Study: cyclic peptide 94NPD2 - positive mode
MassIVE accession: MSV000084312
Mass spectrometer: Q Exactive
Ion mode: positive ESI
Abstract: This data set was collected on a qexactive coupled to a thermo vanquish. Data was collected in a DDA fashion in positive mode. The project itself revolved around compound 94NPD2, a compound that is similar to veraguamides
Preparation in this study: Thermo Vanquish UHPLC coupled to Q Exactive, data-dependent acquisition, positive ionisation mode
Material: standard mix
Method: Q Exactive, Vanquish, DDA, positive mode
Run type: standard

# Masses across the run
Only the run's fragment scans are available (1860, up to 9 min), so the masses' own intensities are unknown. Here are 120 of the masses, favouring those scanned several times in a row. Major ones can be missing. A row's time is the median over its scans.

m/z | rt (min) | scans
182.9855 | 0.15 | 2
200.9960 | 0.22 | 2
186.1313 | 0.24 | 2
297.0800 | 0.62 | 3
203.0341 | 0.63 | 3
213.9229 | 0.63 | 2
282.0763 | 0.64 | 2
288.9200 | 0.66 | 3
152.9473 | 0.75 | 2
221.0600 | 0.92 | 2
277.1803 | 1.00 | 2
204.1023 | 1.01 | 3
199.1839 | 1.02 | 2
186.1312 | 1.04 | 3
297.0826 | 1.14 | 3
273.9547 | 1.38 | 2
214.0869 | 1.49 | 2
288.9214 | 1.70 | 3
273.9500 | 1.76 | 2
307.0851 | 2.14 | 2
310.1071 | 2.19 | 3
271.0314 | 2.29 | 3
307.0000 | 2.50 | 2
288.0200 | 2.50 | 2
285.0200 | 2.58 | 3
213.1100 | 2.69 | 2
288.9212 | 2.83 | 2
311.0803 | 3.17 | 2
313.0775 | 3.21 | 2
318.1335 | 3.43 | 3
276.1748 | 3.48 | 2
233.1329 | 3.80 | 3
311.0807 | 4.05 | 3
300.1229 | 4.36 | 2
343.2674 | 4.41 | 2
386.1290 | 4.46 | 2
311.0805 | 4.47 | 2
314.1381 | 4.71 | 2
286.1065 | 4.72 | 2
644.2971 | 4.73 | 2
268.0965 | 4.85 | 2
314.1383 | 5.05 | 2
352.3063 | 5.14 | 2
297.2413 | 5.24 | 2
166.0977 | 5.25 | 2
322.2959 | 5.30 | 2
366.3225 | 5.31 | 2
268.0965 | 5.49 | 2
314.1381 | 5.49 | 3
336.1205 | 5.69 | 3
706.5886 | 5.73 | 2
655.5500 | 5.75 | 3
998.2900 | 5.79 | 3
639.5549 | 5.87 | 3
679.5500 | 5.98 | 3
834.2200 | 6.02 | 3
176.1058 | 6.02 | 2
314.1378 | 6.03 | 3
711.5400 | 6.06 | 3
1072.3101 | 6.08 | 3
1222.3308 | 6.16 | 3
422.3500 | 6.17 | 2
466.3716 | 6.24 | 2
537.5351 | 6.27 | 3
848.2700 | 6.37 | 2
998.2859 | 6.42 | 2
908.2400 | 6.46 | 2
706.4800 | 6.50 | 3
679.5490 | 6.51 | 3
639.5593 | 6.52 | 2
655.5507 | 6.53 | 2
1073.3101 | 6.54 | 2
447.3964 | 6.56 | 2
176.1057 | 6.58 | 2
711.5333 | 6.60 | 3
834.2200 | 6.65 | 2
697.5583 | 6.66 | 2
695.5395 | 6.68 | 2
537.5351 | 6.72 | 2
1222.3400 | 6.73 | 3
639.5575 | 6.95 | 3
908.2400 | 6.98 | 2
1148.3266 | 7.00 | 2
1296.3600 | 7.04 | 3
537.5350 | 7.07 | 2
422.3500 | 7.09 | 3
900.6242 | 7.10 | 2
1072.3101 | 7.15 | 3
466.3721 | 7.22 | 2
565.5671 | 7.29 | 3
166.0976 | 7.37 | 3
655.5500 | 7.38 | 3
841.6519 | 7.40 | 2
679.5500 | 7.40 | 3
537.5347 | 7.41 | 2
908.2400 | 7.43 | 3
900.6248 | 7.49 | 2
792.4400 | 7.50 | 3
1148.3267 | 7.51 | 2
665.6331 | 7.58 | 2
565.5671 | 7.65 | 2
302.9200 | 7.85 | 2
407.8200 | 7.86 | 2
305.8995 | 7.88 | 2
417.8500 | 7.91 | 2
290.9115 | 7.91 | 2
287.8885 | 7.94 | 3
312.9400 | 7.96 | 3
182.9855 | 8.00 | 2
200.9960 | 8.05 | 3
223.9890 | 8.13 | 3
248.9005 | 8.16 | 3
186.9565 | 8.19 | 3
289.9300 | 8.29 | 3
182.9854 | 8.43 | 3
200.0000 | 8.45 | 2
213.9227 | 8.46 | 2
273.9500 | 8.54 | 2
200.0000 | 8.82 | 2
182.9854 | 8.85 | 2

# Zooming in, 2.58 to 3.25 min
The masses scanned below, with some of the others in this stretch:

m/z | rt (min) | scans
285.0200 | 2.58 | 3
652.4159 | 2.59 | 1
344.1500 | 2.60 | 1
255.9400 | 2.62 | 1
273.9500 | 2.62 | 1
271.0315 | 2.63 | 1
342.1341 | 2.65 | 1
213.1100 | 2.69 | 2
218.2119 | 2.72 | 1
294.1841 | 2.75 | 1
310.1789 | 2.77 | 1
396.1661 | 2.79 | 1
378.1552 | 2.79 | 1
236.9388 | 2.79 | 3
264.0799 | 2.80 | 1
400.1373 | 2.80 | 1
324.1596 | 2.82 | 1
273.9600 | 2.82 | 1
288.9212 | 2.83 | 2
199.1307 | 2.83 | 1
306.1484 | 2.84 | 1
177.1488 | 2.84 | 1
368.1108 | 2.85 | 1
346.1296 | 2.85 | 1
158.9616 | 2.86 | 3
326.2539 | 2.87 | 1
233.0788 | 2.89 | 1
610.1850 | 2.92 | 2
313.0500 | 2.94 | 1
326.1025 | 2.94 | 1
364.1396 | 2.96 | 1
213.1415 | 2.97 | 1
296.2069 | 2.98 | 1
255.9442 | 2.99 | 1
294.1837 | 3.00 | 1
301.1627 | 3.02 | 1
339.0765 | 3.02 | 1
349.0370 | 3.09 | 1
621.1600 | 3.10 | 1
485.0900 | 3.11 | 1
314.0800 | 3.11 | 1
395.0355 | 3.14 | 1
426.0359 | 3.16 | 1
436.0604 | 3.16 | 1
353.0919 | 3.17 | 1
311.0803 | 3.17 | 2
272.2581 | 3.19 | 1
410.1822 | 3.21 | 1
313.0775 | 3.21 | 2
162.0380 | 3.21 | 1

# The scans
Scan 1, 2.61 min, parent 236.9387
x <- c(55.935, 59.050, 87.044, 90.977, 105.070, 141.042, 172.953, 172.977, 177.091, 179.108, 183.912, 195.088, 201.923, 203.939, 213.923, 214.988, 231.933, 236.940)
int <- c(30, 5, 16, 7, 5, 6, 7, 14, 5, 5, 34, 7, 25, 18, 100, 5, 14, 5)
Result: Reads as inorganic or metal-containing ion. Confidence 0.80.

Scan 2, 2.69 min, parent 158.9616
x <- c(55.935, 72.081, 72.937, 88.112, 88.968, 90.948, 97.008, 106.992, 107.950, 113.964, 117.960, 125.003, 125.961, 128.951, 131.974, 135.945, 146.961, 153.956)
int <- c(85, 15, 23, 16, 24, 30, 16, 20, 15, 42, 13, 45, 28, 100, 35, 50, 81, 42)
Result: Reads as salt cluster ion. Confidence 0.80.

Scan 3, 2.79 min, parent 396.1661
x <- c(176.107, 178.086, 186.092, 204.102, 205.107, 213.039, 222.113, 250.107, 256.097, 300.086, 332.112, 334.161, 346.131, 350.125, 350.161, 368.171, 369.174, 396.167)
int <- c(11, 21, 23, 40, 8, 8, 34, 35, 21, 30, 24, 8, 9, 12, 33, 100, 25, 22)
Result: Likely formula C19H25NO8 ([M+H]+, ion C19H26NO8+). Confidence 0.87.
Fragment ions: 396.167 C19H26NO8+ (precursor); 368.171 C18H26NO7+ (CO lost); 350.161 C18H24NO6+ (CH2O2 lost); 350.125 C17H20NO7+ (C2H6O lost); 346.131 C18H20NO6+; 332.112 C17H18NO6+; 300.086 C16H14NO5+; 250.107 C13H16NO4+; 222.113 C12H16NO3+; 213.039 C9H9O6+; 204.102 C12H14NO2+; 186.092 C12H12NO+; 178.086 C10H12NO2+; 176.107 C11H14NO+

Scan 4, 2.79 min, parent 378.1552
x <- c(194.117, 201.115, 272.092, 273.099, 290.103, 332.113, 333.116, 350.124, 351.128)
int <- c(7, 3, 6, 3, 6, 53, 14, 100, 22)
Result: Best ion formula, uncertain: C19H24NO7+. Confidence 0.75.
Fragment ions: 350.124 C17H20NO7+ (C2H4 lost); 332.113 C17H18NO6+ (C2H6O lost); 290.103 C15H16NO5+ (C4H8O2 lost); 272.092 C15H14NO4+; 194.117 C11H16NO2+

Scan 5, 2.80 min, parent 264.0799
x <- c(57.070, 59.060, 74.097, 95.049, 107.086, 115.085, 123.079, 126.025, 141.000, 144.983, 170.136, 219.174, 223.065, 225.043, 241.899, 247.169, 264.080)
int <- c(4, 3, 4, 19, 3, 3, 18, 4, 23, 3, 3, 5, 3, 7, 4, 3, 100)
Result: Likely formula C12H13N3O2S ([M+H]+, ion C12H14N3O2S+). Confidence 0.89.
Fragment ions: 264.080 C12H14N3O2S+ (precursor); 223.065 C11H13NO2S+•; 141.000 C6H5O2S+; 126.025 C5H6N2S+•; 123.079 C6H9N3+•; 107.086 C8H11+; 95.049 C6H7O+; 59.060 C2H7N2+; 57.070 C4H9+
Chance of each structure for C12H13N3O2S [M+H]+: N-(4,6-dimethylpyrimidin-2-yl)benzenesulfonamide, Cc1cc(C)nc(NS(=O)(=O)c2ccccc2)n1: 0.48; something else: 0.52

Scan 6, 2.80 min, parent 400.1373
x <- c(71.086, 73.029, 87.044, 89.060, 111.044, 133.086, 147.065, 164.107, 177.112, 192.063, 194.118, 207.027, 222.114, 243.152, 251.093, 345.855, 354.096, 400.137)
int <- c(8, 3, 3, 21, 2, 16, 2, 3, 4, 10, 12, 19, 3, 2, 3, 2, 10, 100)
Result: Best ion formula, uncertain: C19H23NNaO7+. This ion alone may not settle the call. Confidence 0.74.
Fragment ions: 400.137 C19H23NNaO7+ (precursor); 354.096 C17H17NNaO6+ (C2H6O lost); 251.093 C13H15O5+; 222.114 C12H16NO3+; 207.027 C8H8NaO5+; 194.118 C11H16NO2+; 192.063 C8H11NNaO3+; 177.112 C8H17O4+; 164.107 C10H14NO+; 147.065 C6H11O4+; 133.086 C6H13O3+; 111.044 C6H7O2+; 89.060 C4H9O2+; 87.044 C4H7O2+; 73.029 C3H5O2+; 71.086 C5H11+

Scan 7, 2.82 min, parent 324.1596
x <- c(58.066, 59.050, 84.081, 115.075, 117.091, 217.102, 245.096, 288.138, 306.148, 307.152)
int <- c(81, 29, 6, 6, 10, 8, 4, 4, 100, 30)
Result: Likely formula C20H21NO3 ([M+H]+, ion C20H22NO3+). Confidence 0.85.
Fragment ions: 306.148 C20H20NO2+ (H2O lost); 288.138 C20H18NO+ (2 H2O lost); 217.102 C17H13+; 117.091 C6H13O2+; 115.075 C6H11O2+; 84.081 C5H10N+; 59.050 C3H7O+; 58.066 C3H8N+

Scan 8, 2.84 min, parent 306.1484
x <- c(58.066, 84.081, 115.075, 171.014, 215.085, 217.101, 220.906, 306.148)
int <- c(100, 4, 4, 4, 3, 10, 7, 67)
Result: Elutes with scan 7, and the two masses fit one molecule, C20H21NO3, as [M+H]+ there and [M+H-H2O]+ here. So this ion is probably C20H20NO2+.
Fragment ions: 306.148 C20H20NO2+ (precursor); 217.101 C17H13+ (C3H7NO2 lost); 58.066 C3H8N+

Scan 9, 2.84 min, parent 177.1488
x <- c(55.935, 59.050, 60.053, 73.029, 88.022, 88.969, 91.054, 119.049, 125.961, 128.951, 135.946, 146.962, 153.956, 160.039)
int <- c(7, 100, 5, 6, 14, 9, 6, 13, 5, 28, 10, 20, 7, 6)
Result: Best ion formula, uncertain: C9H21O3+. Confidence 0.85. Likely class: Organooxygen compounds.
Fragment ions: 73.029 C3H5O2+; 59.050 C3H7O+

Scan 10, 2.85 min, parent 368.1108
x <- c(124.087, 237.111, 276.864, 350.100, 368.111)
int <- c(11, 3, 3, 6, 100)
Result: Best ion formula, uncertain: C18H19NNaO6+. Confidence 0.71.
Fragment ions: 368.111 C18H19NNaO6+ (precursor); 350.100 C18H17NNaO5+ (H2O lost); 237.111 C13H17O4+

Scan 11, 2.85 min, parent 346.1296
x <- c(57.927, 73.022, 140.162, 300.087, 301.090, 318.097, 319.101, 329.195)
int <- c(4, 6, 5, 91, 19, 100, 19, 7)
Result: Likely formula C18H19NO6 ([M+H]+, ion C18H20NO6+). Confidence 0.95.
Fragment ions: 318.097 C16H16NO6+ (C2H4 lost); 300.087 C16H14NO5+ (C2H6O lost)

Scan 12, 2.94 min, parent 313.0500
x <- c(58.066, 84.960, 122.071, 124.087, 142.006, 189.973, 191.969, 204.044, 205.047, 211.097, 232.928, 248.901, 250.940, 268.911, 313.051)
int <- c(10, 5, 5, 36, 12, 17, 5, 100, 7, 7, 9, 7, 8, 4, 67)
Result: [M+H]+ of C12H13ClN4O2S; best candidate, uncertain: Cc1cc(C)nc(NS(=O)(=O)c2ccc(N)c(Cl)c2)n1. Confidence 0.52. Likely class: Benzene and substituted derivatives.
Fragment ions: 313.051 C12H14ClN4O2S+ (precursor); 211.097 C12H11N4+; 204.044 C11H9ClN2+•; 189.973 C6H5ClNO2S+; 142.006 C6H5ClNO+; 124.087 C6H10N3+; 122.071 C6H8N3+; 58.066 C3H8N+
Chance of each structure for C12H13ClN4O2S [M+H]+: Cc1cc(C)nc(NS(=O)(=O)c2ccc(N)c(Cl)c2)n1: 0.52; Cc1cc(C)nc(NS(=O)(=O)c2ccc(N)cc2Cl)n1: 0.16; Cc1cc(C)nc(NS(=O)(=O)c2ccc(NCl)cc2)n1: 0.04; something else: 0.28

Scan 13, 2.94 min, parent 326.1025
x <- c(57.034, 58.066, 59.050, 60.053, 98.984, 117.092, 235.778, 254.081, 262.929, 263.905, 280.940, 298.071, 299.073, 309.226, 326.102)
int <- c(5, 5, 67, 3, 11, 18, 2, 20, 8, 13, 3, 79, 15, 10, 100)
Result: Likely formula C18H15NO5 ([M+H]+, ion C18H16NO5+). Confidence 0.77.
Fragment ions: 326.102 C18H16NO5+ (precursor); 298.071 C16H12NO5+ (C2H4 lost); 254.081 C15H12NO3+ (C3H4O2 lost); 59.050 C3H7O+; 58.066 C3H8N+; 57.034 C3H5O+

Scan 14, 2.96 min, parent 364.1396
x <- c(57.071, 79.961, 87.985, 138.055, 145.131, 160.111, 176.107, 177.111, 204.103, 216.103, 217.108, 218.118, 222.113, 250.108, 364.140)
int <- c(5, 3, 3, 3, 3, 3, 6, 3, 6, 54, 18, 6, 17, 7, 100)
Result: Candidate ion formulas, none certain: C18H22NO7+ 0.82. Under C18H22NO7+: peaks explained: 250.108 C13H16NO4+, 222.113 C12H16NO3+, 218.118 C13H16NO2+, 216.103 C13H14NO2+, 204.103 C12H14NO2+, 177.111 C8H17O4+, 176.107 C11H14NO+, 160.111 C11H14N+, 57.071 C4H9+. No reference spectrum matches.

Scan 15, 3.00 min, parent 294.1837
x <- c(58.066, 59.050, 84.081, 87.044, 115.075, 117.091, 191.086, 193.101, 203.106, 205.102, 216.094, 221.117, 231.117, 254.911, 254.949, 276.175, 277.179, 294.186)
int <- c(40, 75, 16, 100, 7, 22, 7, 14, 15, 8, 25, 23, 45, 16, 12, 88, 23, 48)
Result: Likely formula C20H23NO ([M+H]+, ion C20H24NO+). Confidence 0.97.
Fragment ions: 294.186 C20H24NO+ (precursor); 276.175 C20H22N+ (H2O lost); 231.117 C18H15+; 216.094 C17H12+•; 205.102 C16H13+ (C4H11NO lost); 193.101 C15H13+; 191.086 C15H11+; 84.081 C5H10N+; 59.050 C3H7O+; 58.066 C3H8N+
Chance of each structure for C20H23NO [M+H]+: E-10-Hydroxyamitriptyline, CN(C)CCC=C1c2ccccc2CC(O)c2ccccc21: 0.24; CN(C)CCCC1(O)C=c2ccccc2=Cc2ccccc21: 0.04; something else: 0.72

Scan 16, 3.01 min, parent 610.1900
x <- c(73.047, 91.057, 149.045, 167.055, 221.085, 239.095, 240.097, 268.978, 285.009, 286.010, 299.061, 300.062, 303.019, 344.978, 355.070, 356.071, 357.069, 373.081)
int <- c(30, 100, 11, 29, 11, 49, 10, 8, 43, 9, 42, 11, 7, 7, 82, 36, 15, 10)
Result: Reads as siloxane background ion. Confidence 0.95.

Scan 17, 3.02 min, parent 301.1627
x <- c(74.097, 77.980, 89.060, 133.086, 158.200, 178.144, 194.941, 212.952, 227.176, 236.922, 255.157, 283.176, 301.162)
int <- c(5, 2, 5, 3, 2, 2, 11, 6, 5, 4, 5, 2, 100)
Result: Best ion formula, uncertain: C13H26NaO6+. This ion alone may not settle the call.

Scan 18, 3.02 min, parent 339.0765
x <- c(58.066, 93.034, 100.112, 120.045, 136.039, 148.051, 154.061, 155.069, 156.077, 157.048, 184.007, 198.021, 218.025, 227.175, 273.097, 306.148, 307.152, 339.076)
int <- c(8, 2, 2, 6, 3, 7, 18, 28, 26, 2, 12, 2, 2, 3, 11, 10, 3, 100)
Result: Likely formula C13H14N4O5S ([M+H]+, ion C13H15N4O5S+). Confidence 0.97. Likely class: Benzene and substituted derivatives.
Fragment ions: 339.076 C13H15N4O5S+ (precursor); 273.097 C13H13N4O3+ (H2O2S lost); 198.021 C8H8NO3S+; 184.007 C7H6NO3S+; 156.077 C6H10N3O2+; 155.069 C6H9N3O2+•; 154.061 C6H8N3O2+; 148.051 C7H6N3O+; 136.039 C7H6NO2+; 120.045 C7H6NO+; 93.034 C6H5O+; 58.066 C3H8N+
Chance of each structure for C13H14N4O5S [M+H]+: COc1cc(NS(=O)(=O)c2ccc(NC=O)cc2)nc(OC)n1: 0.49; COc1cc(OC)nc(NS(=O)(=O)c2ccc(NC=O)cc2)n1 (in silico): 0.06; something else: 0.45

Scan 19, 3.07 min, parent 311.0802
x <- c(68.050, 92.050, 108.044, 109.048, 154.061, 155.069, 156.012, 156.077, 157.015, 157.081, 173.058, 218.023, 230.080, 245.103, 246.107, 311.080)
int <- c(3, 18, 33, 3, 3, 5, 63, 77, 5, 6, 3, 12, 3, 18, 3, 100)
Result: Sulfadimethoxine, C12H14N4O4S, [M+H]+, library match (level 2). SMILES COc1cc(NS(=O)(=O)c2ccc(N)cc2)nc(OC)n1 The spectrum does not separate it from Sulfadoxine (COc1ncnc(NS(=O)(=O)c2ccc(N)cc2)c1OC).
Fragment ions: 311.080 C12H15N4O4S+ (precursor); 245.103 C12H13N4O2+ (H2O2S lost); 218.023 C6H8N3O4S+ (C6H7N lost); 156.077 C6H10N3O2+; 156.012 C6H6NO2S+; 154.061 C6H8N3O2+; 108.044 C6H6NO+; 92.050 C6H6N+

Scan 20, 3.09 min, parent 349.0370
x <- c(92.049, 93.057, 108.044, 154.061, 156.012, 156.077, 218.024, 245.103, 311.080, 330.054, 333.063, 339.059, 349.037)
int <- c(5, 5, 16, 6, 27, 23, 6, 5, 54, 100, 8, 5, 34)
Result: Best ion formula, uncertain: C12H14KN4O4S+. Some main peaks are unassigned, so the spectrum may be mixed.

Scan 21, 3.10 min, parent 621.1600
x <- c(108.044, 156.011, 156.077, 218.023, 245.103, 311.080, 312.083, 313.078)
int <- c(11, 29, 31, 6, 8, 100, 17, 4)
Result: Ion formula C24H29N8O8S2+; adduct and structure open. Confidence 0.99.
Fragment ions: 156.077 C6H10N3O2+; 156.011 C6H6NO2S+; 108.044 C6H6NO+

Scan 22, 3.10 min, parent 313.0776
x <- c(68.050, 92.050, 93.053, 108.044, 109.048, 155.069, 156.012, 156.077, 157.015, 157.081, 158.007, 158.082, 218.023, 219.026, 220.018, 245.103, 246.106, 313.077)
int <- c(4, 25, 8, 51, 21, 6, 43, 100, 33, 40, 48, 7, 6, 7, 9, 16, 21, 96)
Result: [M+H]+ of C12H14N4O4S; best candidate, uncertain: Sulfadimethoxine, COc1cc(NS(=O)(=O)c2ccc(N)cc2)nc(OC)n1. The selected precursor is its M+2 isotope peak. Confidence 0.50.

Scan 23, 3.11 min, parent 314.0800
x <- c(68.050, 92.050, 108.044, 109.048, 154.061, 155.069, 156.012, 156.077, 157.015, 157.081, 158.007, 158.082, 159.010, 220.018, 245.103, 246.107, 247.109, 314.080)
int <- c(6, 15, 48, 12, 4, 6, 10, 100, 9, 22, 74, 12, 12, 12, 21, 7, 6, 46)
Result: By mass alone: 92.050 C6H6N+, 68.050 C4H6N+. Candidate ion formulas, none certain: C12H16N3O5S+ 0.33. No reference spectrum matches.

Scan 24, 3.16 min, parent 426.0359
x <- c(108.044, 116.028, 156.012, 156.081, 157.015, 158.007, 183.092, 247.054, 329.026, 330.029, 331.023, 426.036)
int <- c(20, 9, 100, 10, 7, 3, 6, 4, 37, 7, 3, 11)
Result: Likely formula C15H15N5O4S3 ([M+H]+, ion C15H16N5O4S3+). Confidence 1.00. Likely class: Benzene and substituted derivatives.
Fragment ions: 426.036 C15H16N5O4S3+ (precursor); 329.026 C10H11N5O4S2+•; 156.081 C11H10N+; 156.012 C6H6NO2S+; 116.028 C3H6N3S+; 108.044 C6H6NO+
Chance of each structure for C15H15N5O4S3 [M+H]+: Cc1nnc(NS(=O)(=O)c2ccc(NS(=O)(=O)c3ccc(N)cc3)cc2)s1 (in silico): 0.22; something else: 0.78

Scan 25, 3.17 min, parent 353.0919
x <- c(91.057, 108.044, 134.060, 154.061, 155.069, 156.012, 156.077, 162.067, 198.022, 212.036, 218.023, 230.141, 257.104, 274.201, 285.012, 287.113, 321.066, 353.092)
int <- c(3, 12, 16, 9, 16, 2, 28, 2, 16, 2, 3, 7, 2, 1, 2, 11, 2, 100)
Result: C14H16N4O5S, seen as [M+H]+. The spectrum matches N4-Acetylsulfadimethoxine, COc1cc(OC)nc(NS(=O)(=O)c2ccc(NC(C)=O)cc2)n1 (MSI level 2).
Fragment ions: 353.092 C14H17N4O5S+ (precursor); 321.066 C13H13N4O4S+ (CH4O lost); 287.113 C14H15N4O3+ (H2O2S lost); 257.104 C13H13N4O2+ (CH4O3S lost); 218.023 C6H8N3O4S+ (*S(=O)(=O)Nc1nc(OC)cc(OC)n1); 198.022 C8H8NO3S+ (*S(=O)(=O)c1ccc(NC(C)=O)cc1); 162.067 C8H8N3O+; 156.077 C6H10N3O2+ (*Nc1nc(OC)cc(OC)n1); 154.061 C6H8N3O2+ (*Nc1nc(OC)cc(OC)n1); 134.060 C8H8NO+ (*c1ccc(NC(C)=O)cc1); 108.044 C6H6NO+

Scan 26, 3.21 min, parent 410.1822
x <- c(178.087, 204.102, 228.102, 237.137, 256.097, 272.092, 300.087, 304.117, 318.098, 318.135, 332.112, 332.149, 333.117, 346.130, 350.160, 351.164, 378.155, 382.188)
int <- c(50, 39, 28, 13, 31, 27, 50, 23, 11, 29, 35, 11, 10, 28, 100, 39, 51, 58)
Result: Likely formula C20H27NO8 ([M+H]+, ion C20H28NO8+). Confidence 0.82.
Fragment ions: 382.188 C19H28NO7+ (CO lost); 378.155 C19H24NO7+ (CH4O lost); 350.160 C18H24NO6+ (C2H4O2 lost); 346.130 C18H20NO6+; 332.149 C18H22NO5+ (C2H6O3 lost); 332.112 C17H18NO6+; 318.135 C17H20NO5+ (C3H8O3 lost); 304.117 C16H18NO5+; 300.087 C13H16O8+•; 237.137 C13H19NO3+•; 228.102 C14H14NO2+; 204.102 C12H14NO2+; 178.087 C10H12NO2+

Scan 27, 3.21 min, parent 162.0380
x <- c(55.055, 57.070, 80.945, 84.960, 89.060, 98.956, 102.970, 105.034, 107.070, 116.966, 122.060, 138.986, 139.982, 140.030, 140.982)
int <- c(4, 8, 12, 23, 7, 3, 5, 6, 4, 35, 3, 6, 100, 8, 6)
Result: No confident formula. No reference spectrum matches.

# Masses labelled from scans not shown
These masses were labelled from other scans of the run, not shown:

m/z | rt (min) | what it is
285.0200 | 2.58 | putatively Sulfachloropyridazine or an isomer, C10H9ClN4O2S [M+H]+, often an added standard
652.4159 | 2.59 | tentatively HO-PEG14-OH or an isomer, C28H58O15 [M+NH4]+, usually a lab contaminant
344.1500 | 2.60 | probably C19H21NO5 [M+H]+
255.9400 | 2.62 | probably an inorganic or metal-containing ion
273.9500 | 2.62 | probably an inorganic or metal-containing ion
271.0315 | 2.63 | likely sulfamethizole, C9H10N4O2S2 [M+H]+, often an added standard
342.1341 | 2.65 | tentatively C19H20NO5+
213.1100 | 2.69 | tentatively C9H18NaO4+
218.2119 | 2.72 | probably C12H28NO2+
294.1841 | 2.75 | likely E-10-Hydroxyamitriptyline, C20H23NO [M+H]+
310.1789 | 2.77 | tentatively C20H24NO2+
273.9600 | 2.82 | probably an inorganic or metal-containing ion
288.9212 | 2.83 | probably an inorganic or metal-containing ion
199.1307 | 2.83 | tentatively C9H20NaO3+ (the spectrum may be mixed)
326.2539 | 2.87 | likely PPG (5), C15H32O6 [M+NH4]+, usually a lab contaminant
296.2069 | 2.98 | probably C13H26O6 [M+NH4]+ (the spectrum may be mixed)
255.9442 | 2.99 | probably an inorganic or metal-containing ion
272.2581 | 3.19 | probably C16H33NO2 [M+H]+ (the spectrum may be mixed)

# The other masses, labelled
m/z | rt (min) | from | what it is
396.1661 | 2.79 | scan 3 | probably C19H25NO8 [M+H]+
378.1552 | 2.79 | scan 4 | tentatively C19H24NO7+
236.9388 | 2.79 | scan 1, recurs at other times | probably an inorganic or metal-containing ion (perhaps background, or a peak's tail)
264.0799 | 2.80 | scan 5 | probably C12H13N3O2S [M+H]+
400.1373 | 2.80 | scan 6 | tentatively C19H23NNaO7+
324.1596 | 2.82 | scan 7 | probably C20H21NO3 [M+H]+
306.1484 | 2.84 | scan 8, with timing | probably [M+H-H2O]+ of the molecule that gives 324.1596 (C20H21NO3)
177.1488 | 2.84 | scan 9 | tentatively C9H21O3+
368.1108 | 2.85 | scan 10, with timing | probably [M+Na]+ of the molecule that gives 346.1296 (C18H19NO6)
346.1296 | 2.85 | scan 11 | probably C18H19NO6 [M+H]+
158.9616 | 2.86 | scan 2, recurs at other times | probably a salt cluster ion (perhaps background, or a peak's tail)
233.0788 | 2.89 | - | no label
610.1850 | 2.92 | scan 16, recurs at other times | probably a siloxane background ion (perhaps background, or a peak's tail)
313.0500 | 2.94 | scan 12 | tentatively Cc1cc(C)nc(NS(=O)(=O)c2ccc(N)c(Cl)c2)n1, C12H13ClN4O2S [M+H]+, often an added standard
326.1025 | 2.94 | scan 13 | probably C18H15NO5 [M+H]+
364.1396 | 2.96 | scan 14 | no label
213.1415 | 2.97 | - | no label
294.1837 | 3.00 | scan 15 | probably C20H23NO [M+H]+
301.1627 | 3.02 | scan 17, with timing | probably [M+Na]+ of the molecule that gives 296.2069 (C13H26O6)
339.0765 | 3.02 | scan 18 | probably C13H14N4O5S [M+H]+
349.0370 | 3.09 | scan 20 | tentatively C12H14KN4O4S+ (the spectrum may be mixed)
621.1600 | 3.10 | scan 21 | C24H29N8O8S2+
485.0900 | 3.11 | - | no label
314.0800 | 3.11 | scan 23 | no label
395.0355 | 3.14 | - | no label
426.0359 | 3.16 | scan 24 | probably C15H15N5O4S3 [M+H]+
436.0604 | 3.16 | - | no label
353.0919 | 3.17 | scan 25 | putatively N4-Acetylsulfadimethoxine, C14H16N4O5S [M+H]+
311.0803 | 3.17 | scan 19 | putatively Sulfadimethoxine or an isomer, C12H14N4O4S [M+H]+, often an added standard
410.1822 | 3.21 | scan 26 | probably C20H27NO8 [M+H]+
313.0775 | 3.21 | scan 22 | perhaps an isotope peak of C12H15N4O4S+
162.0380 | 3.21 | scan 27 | no label

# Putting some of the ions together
- At 2.82 min, 2 masses probably come from one molecule, C20H21NO3: 324.1596 [M+H]+ and 306.1484 [M+H-H2O]+.
- At 2.85 min, 2 masses probably come from one molecule, C18H19NO6: 346.1296 [M+H]+ and 368.1108 [M+Na]+.
- At 2.98 min, 2 masses probably come from one molecule, C13H26O6: 296.2069 [M+NH4]+ and 301.1627 [M+Na]+.